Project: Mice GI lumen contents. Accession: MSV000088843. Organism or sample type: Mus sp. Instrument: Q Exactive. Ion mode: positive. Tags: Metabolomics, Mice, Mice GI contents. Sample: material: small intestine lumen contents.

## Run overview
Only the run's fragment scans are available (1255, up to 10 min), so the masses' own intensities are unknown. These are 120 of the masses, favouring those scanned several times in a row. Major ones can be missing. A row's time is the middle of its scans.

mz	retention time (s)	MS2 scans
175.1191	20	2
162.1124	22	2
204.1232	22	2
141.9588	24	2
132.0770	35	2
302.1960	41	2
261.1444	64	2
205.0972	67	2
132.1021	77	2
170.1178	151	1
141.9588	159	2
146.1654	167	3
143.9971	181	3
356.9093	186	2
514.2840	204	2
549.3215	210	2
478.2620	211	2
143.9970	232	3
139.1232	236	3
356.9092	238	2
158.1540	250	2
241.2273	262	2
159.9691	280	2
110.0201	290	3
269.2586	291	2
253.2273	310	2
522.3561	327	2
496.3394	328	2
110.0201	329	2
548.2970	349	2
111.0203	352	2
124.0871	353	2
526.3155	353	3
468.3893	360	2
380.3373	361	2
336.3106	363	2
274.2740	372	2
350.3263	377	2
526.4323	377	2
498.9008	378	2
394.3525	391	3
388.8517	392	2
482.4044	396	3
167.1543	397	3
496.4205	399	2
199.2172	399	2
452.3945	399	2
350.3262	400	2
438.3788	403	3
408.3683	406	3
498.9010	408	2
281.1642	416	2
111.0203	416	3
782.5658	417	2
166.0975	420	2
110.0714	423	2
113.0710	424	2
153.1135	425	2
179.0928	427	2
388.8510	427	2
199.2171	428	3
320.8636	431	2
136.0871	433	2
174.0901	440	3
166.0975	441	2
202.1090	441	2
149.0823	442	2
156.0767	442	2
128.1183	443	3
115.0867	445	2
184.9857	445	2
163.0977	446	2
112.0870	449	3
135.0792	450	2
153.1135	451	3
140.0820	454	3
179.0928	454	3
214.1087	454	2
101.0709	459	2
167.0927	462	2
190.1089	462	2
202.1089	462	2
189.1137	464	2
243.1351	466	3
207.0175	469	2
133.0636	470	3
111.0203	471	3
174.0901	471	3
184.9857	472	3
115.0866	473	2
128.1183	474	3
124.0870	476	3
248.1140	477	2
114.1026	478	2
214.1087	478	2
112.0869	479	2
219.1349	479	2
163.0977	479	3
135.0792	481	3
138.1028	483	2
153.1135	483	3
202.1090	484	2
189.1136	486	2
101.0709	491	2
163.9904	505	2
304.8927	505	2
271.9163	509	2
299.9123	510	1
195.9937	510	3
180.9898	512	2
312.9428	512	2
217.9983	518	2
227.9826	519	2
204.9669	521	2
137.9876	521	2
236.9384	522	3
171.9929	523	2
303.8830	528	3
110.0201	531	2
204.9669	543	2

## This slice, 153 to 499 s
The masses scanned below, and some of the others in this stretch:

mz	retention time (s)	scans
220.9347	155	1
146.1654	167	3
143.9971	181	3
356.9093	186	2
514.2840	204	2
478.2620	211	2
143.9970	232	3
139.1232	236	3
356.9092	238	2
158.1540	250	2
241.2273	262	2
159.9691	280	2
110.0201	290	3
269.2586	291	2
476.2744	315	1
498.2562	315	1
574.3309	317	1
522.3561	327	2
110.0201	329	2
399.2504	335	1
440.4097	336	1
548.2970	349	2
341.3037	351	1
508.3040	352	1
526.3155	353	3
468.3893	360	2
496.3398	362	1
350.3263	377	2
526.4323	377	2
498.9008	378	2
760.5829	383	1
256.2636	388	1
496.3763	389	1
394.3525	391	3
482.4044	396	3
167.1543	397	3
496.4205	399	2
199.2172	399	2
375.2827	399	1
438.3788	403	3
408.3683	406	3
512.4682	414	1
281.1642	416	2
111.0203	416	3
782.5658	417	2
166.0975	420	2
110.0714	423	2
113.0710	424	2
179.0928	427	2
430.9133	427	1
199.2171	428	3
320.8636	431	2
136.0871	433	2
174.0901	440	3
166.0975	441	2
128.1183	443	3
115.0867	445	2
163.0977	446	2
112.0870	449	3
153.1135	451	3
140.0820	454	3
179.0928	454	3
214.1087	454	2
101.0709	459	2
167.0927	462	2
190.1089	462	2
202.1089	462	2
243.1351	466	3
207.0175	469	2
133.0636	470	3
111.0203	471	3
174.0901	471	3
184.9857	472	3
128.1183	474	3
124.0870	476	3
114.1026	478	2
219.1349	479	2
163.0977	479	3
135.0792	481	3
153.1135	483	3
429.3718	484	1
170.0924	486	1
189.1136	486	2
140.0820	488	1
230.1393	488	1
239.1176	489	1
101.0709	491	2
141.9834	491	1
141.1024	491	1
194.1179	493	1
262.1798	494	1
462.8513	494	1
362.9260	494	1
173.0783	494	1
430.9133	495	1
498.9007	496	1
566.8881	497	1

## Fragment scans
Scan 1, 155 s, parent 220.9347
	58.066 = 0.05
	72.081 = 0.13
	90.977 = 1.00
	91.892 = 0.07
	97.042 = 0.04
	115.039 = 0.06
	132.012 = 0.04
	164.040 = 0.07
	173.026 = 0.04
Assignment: No confident match or formula.

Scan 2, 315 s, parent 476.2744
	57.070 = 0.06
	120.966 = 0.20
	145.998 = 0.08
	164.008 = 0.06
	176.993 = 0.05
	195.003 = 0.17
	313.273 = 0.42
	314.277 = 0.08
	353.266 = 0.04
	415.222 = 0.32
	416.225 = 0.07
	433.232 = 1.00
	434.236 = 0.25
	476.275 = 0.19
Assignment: [M+Na]+ of LPE 16:0, C21H44NO7P; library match, given at the level the spectrum supports.
Peak assignments: 476.275 C21H44NNaO7P+ precursor; 433.232 C19H39NaO7P+ loss of C2H5N; 415.222 C19H37NaO6P+ loss of C2H7NO; 353.266 C19H38NaO4+; 313.273 C19H37O3+; 195.003 C3H9NaO6P+; 176.993 C3H7NaO5P+; 164.008 C2H8NNaO4P+; 145.998 C2H6NNaO3P+; 57.070 C4H9+

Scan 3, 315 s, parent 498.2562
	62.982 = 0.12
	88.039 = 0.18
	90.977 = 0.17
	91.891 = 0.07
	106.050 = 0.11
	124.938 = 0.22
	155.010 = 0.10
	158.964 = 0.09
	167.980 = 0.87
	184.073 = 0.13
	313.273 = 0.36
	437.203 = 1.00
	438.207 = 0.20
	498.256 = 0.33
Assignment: Appears at about the same time as scan 2, and the two masses fit one molecule, C21H44NO7P, as [M+Na]+ there and [M+2Na-H]+ here. From this scan alone: Small ions: 106.050 C3H8NO3+, 88.039 C3H6NO2+.

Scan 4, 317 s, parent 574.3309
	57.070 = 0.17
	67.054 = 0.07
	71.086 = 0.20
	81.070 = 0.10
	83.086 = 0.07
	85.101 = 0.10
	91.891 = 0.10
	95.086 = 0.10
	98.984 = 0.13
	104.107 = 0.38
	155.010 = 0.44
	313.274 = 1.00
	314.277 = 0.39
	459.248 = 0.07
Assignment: Small ions: 104.107 C5H14NO+, 95.086 C7H11+, 85.101 C6H13+, 83.086 C6H11+, 81.070 C6H9+, 71.086 C5H11+, 67.054 C5H7+, 57.070 C4H9+. Commonly read as 104.107 (choline), though other structures fit.

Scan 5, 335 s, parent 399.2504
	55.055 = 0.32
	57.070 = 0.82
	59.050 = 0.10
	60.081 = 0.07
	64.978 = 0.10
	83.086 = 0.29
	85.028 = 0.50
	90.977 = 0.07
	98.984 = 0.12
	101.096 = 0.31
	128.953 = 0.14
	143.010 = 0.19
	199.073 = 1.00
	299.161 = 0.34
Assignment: The ion is C18H40O7P+.
Peak assignments: 299.161 C12H28O6P+; 199.073 C6H16O5P+; 143.010 C2H8O5P+; 101.096 C6H13O+; 98.984 H4O4P+; 85.028 C4H5O2+; 83.086 C6H11+; 59.050 C3H7O+; 57.070 C4H9+; 55.055 C4H7+

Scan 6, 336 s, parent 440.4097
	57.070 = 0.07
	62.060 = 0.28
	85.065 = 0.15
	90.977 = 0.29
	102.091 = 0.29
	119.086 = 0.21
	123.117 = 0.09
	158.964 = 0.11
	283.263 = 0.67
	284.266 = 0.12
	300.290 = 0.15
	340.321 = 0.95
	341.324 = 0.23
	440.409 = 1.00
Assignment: C27H54NO3+; most likely C27H53NO3 as [M+H]+. No structure assigned.
Peak assignments: 440.409 C27H54NO3+ precursor; 340.321 C21H42NO2+; 300.290 C18H38NO2+; 283.263 C18H35O2+; 123.117 C9H15+; 119.086 C9H11+; 102.091 C5H12NO+; 85.065 C5H9O+; 62.060 C2H8NO+; 57.070 C4H9+
Structure candidates for C27H53NO3 [M+H]+, most likely first: 0.20 CCCCCCCCCCCCCCCC(=O)OCCN1C(C)(C)CC(O)CC1(C)C (in silico); 0.80 none of these

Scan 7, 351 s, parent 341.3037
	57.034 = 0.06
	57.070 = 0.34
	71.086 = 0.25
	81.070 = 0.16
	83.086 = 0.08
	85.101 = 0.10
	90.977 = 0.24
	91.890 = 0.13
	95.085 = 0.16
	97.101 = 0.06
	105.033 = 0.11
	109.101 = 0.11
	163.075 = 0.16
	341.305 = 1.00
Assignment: Tentative composition C21H41O3+. A better scan would help confirm this.
Peak assignments: 341.305 C21H41O3+ precursor; 109.101 C8H13+; 97.101 C7H13+; 95.085 C7H11+; 85.101 C6H13+; 83.086 C6H11+; 81.070 C6H9+; 71.086 C5H11+; 57.070 C4H9+; 57.034 C3H5O+

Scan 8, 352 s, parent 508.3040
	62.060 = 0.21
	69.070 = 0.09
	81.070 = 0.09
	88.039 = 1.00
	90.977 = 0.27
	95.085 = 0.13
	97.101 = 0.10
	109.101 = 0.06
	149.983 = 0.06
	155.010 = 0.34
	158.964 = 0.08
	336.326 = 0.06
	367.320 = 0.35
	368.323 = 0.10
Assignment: C24H47NO8P+; most likely C24H46NO8P as [M+H]+. No structure assigned.
Peak assignments: 367.320 C23H43O3+; 336.326 C22H42NO+; 155.010 C3H8O5P+; 109.101 C8H13+; 97.101 C7H13+; 95.085 C7H11+; 88.039 C3H6NO2+; 81.070 C6H9+; 69.070 C5H9+; 62.060 C2H8NO+

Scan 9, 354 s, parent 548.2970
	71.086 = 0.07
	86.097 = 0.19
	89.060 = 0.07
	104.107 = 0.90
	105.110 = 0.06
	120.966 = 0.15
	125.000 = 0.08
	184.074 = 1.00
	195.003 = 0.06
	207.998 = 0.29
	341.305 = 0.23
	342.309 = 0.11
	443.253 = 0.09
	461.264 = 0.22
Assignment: The ion is C24H48NNaO9P+.
Peak assignments: 461.264 C21H43NaO7P+ loss of C3H5NO2; 443.253 C21H41NaO6P+; 341.305 C21H41O3+; 207.998 C3H8NNaO6P+; 195.003 C3H9NaO6P+; 104.107 C5H14NO+; 89.060 C4H9O2+; 86.097 C5H12N+; 71.086 C5H11+

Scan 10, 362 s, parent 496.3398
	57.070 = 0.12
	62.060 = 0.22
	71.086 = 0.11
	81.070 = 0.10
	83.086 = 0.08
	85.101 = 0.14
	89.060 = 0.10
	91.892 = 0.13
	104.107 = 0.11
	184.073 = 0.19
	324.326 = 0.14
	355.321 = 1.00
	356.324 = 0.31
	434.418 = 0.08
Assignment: The ion is C24H51NO7P+.
Peak assignments: 355.321 C22H43O3+; 324.326 C21H42NO+; 184.073 C5H15NO4P+; 104.107 C5H14NO+; 85.101 C6H13+; 83.086 C6H11+; 81.070 C6H9+; 71.086 C5H11+; 62.060 C2H8NO+; 57.070 C4H9+

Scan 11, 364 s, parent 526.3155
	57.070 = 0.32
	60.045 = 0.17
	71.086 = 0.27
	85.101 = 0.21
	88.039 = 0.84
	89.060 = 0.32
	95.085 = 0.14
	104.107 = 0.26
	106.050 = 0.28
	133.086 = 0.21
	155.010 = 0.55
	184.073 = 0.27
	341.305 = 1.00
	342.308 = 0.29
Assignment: A weak lead: LPS 18:0, C24H48NO9P, [M+H]+.
Peak assignments: 341.305 C21H41O3+; 184.073 C5H15NO4P+; 155.010 C3H8O5P+; 133.086 C6H13O3+; 106.050 C3H8NO3+; 104.107 C5H14NO+; 95.085 C7H11+; 89.060 C4H9O2+; 88.039 C3H6NO2+; 85.101 C6H13+; 71.086 C5H11+; 60.045 C2H6NO+; 57.070 C4H9+

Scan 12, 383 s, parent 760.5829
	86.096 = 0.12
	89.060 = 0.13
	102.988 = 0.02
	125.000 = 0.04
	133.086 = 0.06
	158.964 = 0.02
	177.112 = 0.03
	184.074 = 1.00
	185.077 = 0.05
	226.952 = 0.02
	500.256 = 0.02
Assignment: Fragments are those of a phosphatidylcholine. Mass fits PC 34:1, C42H82NO8P, as [M+H]+. Only the total of carbons and double bonds is known.
Peak assignments: 184.074 C5H15NO4P+; 125.000 C2H6O4P+; 86.096 C5H12N+

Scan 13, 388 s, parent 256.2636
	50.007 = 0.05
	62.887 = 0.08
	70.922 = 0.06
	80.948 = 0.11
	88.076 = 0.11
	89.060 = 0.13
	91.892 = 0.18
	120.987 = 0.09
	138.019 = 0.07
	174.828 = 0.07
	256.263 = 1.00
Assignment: C16H34NO+; most likely C16H33NO as [M+H]+. No structure assigned.

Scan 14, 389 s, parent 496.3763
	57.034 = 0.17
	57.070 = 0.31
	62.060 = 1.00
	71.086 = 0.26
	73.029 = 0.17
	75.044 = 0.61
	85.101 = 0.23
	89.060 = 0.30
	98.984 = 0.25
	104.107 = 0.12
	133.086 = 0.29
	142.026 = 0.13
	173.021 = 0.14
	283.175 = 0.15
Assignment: C25H55NO6P+; most likely C25H54NO6P as [M+H]+. No structure assigned.
Peak assignments: 173.021 C3H10O6P+; 142.026 C2H9NO4P+; 104.107 C5H14NO+; 98.984 H4O4P+; 85.101 C6H13+; 75.044 C3H7O2+; 73.029 C3H5O2+; 71.086 C5H11+; 62.060 C2H8NO+; 57.070 C4H9+; 57.034 C3H5O+

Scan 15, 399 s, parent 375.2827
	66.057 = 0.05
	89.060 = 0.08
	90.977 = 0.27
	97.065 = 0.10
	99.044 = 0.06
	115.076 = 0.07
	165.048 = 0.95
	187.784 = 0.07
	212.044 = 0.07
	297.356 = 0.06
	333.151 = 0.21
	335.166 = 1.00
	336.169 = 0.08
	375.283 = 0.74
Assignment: Small ions: 99.044 C5H7O2+, 97.065 C6H9O+, 89.060 C4H9O2+.

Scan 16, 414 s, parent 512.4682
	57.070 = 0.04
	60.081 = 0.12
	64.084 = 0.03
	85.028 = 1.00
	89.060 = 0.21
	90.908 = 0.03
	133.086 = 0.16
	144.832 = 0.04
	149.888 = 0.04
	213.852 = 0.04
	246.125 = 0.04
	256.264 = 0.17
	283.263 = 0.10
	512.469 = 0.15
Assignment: The ion is C31H62NO4+.
Peak assignments: 512.469 C31H62NO4+ precursor; 283.263 C18H35O2+; 256.264 C16H34NO+; 85.028 C4H5O2+; 60.081 C3H10N+

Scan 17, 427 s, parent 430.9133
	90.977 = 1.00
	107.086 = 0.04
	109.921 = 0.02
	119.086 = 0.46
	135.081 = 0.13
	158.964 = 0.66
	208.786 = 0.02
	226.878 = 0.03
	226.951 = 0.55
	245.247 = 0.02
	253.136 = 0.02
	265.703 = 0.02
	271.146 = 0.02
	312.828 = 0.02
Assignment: Likely salt cluster ion.

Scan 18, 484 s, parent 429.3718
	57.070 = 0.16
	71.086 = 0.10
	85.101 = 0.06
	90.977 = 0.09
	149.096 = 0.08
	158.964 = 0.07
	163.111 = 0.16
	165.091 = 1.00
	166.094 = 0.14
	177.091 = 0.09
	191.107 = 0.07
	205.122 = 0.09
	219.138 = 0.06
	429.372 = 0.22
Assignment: The ion is C29H49O2+. Likely class: Prenol lipids.
Peak assignments: 429.372 C29H49O2+ precursor; 219.138 C14H19O2+; 205.122 C13H17O2+; 191.107 C12H15O2+; 177.091 C11H13O2+; 165.091 C10H13O2+; 163.111 C11H15O+; 149.096 C10H13O+; 85.101 C6H13+; 71.086 C5H11+; 57.070 C4H9+
Structure candidates for C29H48O2 [M+H]+, most likely first: 0.26 Cc1c(C)c2c(c(C)c1O)CCC(C)(C=CCC(C)CCCC(C)CCCC(C)C)O2; 0.74 none of these

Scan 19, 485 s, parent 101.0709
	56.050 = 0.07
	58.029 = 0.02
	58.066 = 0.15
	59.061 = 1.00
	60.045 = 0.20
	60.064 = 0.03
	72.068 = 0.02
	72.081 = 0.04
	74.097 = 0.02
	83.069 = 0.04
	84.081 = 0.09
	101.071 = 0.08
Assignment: C4H9N2O+; most likely C4H8N2O as [M+H]+. No structure assigned.
Peak assignments: 101.071 C4H9N2O+ precursor; 60.045 C2H6NO+ loss of C2H3N; 59.061 C2H7N2+ loss of C2H2O; 58.066 C3H8N+ loss of HNCO; 56.050 C3H6N+ loss of CH3NO

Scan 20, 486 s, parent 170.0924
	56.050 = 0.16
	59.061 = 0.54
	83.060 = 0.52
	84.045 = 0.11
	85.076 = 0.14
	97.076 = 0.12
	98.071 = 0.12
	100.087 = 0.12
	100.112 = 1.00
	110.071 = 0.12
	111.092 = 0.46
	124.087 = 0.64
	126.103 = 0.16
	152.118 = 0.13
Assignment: C7H12N3O2+; most likely C7H11N3O2 as [M+H]+. No structure assigned.
Peak assignments: 126.103 C6H12N3+ loss of CO2; 124.087 C6H10N3+ loss of CH2O2; 111.092 C6H11N2+ loss of CHNO2; 110.071 C5H8N3+ loss of C2H4O2; 100.087 C4H10N3+ loss of C3H2O2; 98.071 C4H8N3+ loss of C3H4O2; 97.076 C5H9N2+ loss of C2H3NO2; 85.076 C4H9N2+ loss of C3H3NO2; 84.045 C4H6NO+ loss of C3H6N2O; 83.060 C4H7N2+ loss of C3H5NO2; 59.061 C2H7N2+; 56.050 C3H6N+
Structure candidates, most likely first: 0.06 1-Methyl-L-histidine, Cn1cnc(CC(N)C(=O)O)c1 as [M+H]+; 0.06 3-methylhistidine, C[n+]1c[nH]cc1CC(N)C(=O)O as [M+H]+; 0.04 2-(1H-imidazol-5-ylmethylamino)propanoic acid, CC(NCc1cnc[nH]1)C(=O)O as [M+H]+; 0.84 none of these

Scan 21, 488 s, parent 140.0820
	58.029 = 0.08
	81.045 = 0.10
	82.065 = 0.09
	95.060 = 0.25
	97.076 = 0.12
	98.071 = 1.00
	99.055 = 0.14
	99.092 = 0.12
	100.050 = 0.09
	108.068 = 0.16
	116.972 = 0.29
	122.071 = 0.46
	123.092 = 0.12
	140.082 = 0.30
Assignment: C6H10N3O+; most likely C6H9N3O as [M+H]+. No structure assigned.
Peak assignments: 140.082 C6H10N3O+ precursor; 122.071 C6H8N3+ loss of H2O; 100.050 C3H6N3O+ loss of C3H4; 99.055 C4H7N2O+ loss of C2H3N; 98.071 C4H8N3+ loss of C2H2O; 97.076 C5H9N2+ loss of HNCO; 95.060 C5H7N2+ loss of CH3NO; 82.065 C5H8N+ loss of CH2N2O; 81.045 C4H5N2+ loss of C2H5NO; 58.029 C2H4NO+ loss of C4H6N2

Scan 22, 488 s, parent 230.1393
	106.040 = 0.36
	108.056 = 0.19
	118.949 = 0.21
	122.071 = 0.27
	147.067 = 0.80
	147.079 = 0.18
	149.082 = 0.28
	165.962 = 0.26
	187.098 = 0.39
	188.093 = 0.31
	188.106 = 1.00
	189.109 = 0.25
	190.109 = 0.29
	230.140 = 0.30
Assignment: Tentative composition C12H16N5+. The call may need more than this one scan.
Peak assignments: 230.140 C12H16N5+ precursor; 188.106 C10H12N4+•; 188.093 C9H10N5+ loss of C3H6; 187.098 C10H11N4+ loss of C2H5N; 149.082 C7H9N4+ loss of C5H7N; 147.079 C8H9N3+•; 147.067 C7H7N4+ loss of C5H9N; 122.071 C6H8N3+; 108.056 C5H6N3+; 106.040 C5H4N3+

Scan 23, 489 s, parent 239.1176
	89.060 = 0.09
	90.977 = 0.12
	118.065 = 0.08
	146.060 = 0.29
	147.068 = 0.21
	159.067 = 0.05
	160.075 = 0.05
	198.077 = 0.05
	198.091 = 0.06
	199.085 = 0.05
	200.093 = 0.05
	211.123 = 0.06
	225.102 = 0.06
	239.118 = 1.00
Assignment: C15H15N2O+; most likely C15H14N2O as [M+H]+. No structure assigned. A better scan would help confirm this.
Peak assignments: 239.118 C15H15N2O+ precursor; 225.102 C14H13N2O+ loss of CH2; 211.123 C14H15N2+ loss of CO; 198.091 C13H12NO+ loss of C2H3N; 160.075 C10H10NO+ loss of C5H5N; 147.068 C9H9NO+•; 146.060 C9H8NO+ loss of C6H7N; 118.065 C8H8N+
Structure candidates for C15H14N2O [M+H]+, most likely first: 0.09 1-methyl-3-(pyridin-4-ylmethyl)-3H-indol-2-one, CN1C(=O)C(Cc2ccncc2)c2ccccc21; 0.03 1-methyl-3-(pyridin-3-ylmethyl)-3H-indol-2-one, CN1C(=O)C(Cc2cccnc2)c2ccccc21; 0.88 none of these

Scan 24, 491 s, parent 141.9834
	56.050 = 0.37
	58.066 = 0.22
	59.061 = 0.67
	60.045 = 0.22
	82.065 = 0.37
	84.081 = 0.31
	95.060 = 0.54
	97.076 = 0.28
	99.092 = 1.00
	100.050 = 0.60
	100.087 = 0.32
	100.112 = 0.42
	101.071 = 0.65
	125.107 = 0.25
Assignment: No annotation.

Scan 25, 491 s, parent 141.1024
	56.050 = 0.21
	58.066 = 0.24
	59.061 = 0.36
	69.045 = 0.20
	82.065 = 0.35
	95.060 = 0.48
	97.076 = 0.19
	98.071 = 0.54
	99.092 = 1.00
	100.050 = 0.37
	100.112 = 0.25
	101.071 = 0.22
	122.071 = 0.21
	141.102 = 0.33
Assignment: C7H13N2O+; most likely C7H12N2O as [M+H]+. No structure assigned.
Peak assignments: 141.102 C7H13N2O+ precursor; 101.071 C4H9N2O+ loss of C3H4; 99.092 C5H11N2+ loss of C2H2O; 97.076 C5H9N2+ loss of C2H4O; 95.060 C5H7N2+ loss of C2H6O; 82.065 C5H8N+ loss of C2H5NO; 69.045 C3H5N2+ loss of C4H8O; 59.061 C2H7N2+ loss of C5H6O; 58.066 C3H8N+ loss of C4H5NO; 56.050 C3H6N+ loss of C4H7NO

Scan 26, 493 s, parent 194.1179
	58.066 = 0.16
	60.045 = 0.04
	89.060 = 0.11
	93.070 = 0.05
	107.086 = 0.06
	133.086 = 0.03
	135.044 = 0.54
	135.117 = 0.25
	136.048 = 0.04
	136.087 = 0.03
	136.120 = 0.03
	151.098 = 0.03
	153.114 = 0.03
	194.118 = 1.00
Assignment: Tentative composition C11H16NO2+.
Peak assignments: 194.118 C11H16NO2+ precursor; 135.117 C10H15+ loss of CHNO2; 135.044 C8H7O2+ loss of C3H9N; 107.086 C8H11+ loss of C3H5NO2; 93.070 C7H9+; 60.045 C2H6NO+; 58.066 C3H8N+

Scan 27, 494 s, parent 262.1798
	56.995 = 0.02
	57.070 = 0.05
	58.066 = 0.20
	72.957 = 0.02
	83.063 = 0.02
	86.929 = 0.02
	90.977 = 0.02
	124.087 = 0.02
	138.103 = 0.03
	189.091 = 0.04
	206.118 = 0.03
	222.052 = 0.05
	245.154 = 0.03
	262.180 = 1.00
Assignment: The ion is C16H24NO2+. A better scan would help confirm this.
Peak assignments: 262.180 C16H24NO2+ precursor; 245.154 C16H21O2+ loss of NH3; 206.118 C12H16NO2+ loss of C4H8; 189.091 C12H13O2+ loss of C4H11N; 58.066 C3H8N+; 57.070 C4H9+
Structure candidates for C16H25NO3 [M+H-H2O]+, most likely first: 0.26 Axomadol, COc1cccc(C2(O)CC(O)CCC2CN(C)C)c1; 0.74 none of these

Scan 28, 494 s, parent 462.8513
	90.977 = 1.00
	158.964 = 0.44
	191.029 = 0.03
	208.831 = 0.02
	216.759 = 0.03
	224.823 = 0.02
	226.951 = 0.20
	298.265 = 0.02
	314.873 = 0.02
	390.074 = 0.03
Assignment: Reads as salt cluster ion (C4H8O10Cl2Na6K+).

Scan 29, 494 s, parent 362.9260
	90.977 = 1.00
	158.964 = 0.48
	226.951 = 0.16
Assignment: Likely salt cluster ion.

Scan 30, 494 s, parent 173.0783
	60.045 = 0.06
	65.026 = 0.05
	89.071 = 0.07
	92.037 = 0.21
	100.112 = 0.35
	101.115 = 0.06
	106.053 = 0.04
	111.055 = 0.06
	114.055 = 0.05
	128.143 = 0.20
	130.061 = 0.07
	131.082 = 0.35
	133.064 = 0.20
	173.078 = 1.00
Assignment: Tentative composition C6H14NaO4+. The call may need more than this one scan. Some main peaks are unassigned, so the spectrum may be mixed.

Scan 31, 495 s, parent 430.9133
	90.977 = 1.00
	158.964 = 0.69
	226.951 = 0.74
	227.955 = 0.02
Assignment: Likely salt cluster ion.

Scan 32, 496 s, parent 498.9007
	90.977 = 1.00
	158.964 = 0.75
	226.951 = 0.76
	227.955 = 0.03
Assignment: Likely salt cluster ion.

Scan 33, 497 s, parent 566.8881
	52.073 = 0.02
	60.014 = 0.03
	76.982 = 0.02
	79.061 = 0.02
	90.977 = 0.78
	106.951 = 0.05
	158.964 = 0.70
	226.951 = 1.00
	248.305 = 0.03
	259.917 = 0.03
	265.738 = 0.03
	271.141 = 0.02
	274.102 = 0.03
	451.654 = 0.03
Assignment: Likely salt cluster ion.

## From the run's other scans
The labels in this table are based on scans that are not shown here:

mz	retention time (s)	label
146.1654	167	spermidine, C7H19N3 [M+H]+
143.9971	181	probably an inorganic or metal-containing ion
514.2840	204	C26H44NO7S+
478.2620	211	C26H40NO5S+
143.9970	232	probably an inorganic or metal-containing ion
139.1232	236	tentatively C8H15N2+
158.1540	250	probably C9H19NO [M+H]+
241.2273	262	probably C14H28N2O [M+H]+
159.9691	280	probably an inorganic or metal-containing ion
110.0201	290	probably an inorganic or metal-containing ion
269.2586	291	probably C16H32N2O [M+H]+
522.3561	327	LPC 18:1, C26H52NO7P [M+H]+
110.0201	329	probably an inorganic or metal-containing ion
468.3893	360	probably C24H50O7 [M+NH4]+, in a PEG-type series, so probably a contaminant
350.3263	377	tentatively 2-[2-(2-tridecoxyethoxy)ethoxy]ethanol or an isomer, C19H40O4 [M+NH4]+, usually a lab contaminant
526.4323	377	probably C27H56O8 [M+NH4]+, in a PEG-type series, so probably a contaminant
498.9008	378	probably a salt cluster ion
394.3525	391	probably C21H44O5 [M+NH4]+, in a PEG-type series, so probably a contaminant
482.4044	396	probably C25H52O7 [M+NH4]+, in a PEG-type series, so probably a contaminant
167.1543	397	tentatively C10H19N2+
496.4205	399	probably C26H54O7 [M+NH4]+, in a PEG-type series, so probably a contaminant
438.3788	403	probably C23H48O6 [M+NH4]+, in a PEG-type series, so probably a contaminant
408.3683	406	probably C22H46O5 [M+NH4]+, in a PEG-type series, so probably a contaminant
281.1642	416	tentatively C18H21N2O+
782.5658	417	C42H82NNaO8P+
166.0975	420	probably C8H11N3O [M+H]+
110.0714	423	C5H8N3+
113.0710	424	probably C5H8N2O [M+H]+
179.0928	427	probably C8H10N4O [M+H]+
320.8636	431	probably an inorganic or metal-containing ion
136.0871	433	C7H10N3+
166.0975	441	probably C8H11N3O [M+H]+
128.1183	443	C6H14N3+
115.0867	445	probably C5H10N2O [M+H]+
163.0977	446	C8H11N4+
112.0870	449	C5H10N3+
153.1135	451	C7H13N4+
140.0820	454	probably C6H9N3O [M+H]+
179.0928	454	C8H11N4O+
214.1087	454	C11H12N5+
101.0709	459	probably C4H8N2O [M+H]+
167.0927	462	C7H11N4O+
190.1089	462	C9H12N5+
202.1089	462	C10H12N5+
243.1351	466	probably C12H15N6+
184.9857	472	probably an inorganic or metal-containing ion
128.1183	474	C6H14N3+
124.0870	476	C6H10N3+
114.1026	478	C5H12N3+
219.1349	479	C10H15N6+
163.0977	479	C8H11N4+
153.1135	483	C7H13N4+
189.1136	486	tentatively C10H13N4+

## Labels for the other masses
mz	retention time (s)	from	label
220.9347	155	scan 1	unlabelled
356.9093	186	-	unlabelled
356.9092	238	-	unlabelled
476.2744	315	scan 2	putatively LPE 16:0, C21H44NO7P [M+Na]+
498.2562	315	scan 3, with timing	probably [M+2Na-H]+ of the molecule that gives 476.2744 (putatively LPE 16:0)
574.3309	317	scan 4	unlabelled
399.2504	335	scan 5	C18H40O7P+
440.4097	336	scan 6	probably C27H53NO3 [M+H]+
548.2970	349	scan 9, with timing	probably [M+Na]+ of the molecule that gives 526.3155 (tentatively LPS 18:0)
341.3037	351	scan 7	tentatively C21H41O3+
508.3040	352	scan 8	probably C24H46NO8P [M+H]+
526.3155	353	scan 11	tentatively LPS 18:0, C24H48NO9P [M+H]+
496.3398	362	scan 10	C24H51NO7P+
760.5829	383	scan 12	PC 34:1, C42H82NO8P [M+H]+
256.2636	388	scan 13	probably C16H33NO [M+H]+
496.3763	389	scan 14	probably C25H54NO6P [M+H]+
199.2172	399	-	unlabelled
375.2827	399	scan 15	unlabelled
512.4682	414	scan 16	C31H62NO4+
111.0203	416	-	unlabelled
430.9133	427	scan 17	probably a salt cluster ion
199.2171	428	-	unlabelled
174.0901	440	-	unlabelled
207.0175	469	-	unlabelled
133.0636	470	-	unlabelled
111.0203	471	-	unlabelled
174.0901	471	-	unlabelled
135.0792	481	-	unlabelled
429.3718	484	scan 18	C29H49O2+
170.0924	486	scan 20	probably C7H11N3O2 [M+H]+
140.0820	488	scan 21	probably C6H9N3O [M+H]+
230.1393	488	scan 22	tentatively C12H16N5+
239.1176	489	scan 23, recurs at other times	probably C15H14N2O [M+H]+ (perhaps background, or a peak's tail)
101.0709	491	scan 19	probably C4H8N2O [M+H]+
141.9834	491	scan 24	unlabelled
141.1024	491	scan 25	probably C7H12N2O [M+H]+
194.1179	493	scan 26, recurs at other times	tentatively C11H16NO2+ (perhaps background, or a peak's tail)
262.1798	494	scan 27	probably C16H24NO2+
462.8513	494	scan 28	probably a salt cluster ion
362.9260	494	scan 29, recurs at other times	probably a salt cluster ion (perhaps background, or a peak's tail)
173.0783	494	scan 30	tentatively C6H14NaO4+ (the spectrum may be mixed)
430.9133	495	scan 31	probably a salt cluster ion
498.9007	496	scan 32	probably a salt cluster ion
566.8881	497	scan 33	probably a salt cluster ion

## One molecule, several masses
- At 315 s, 2 masses probably come from one molecule, putatively LPE 16:0 (C21H44NO7P): 476.2744 [M+Na]+ and 498.2562 [M+2Na-H]+.
- At 353 s, 2 masses probably come from one molecule, tentatively LPS 18:0 (C24H48NO9P): 526.3155 [M+H]+ and 548.2970 [M+Na]+.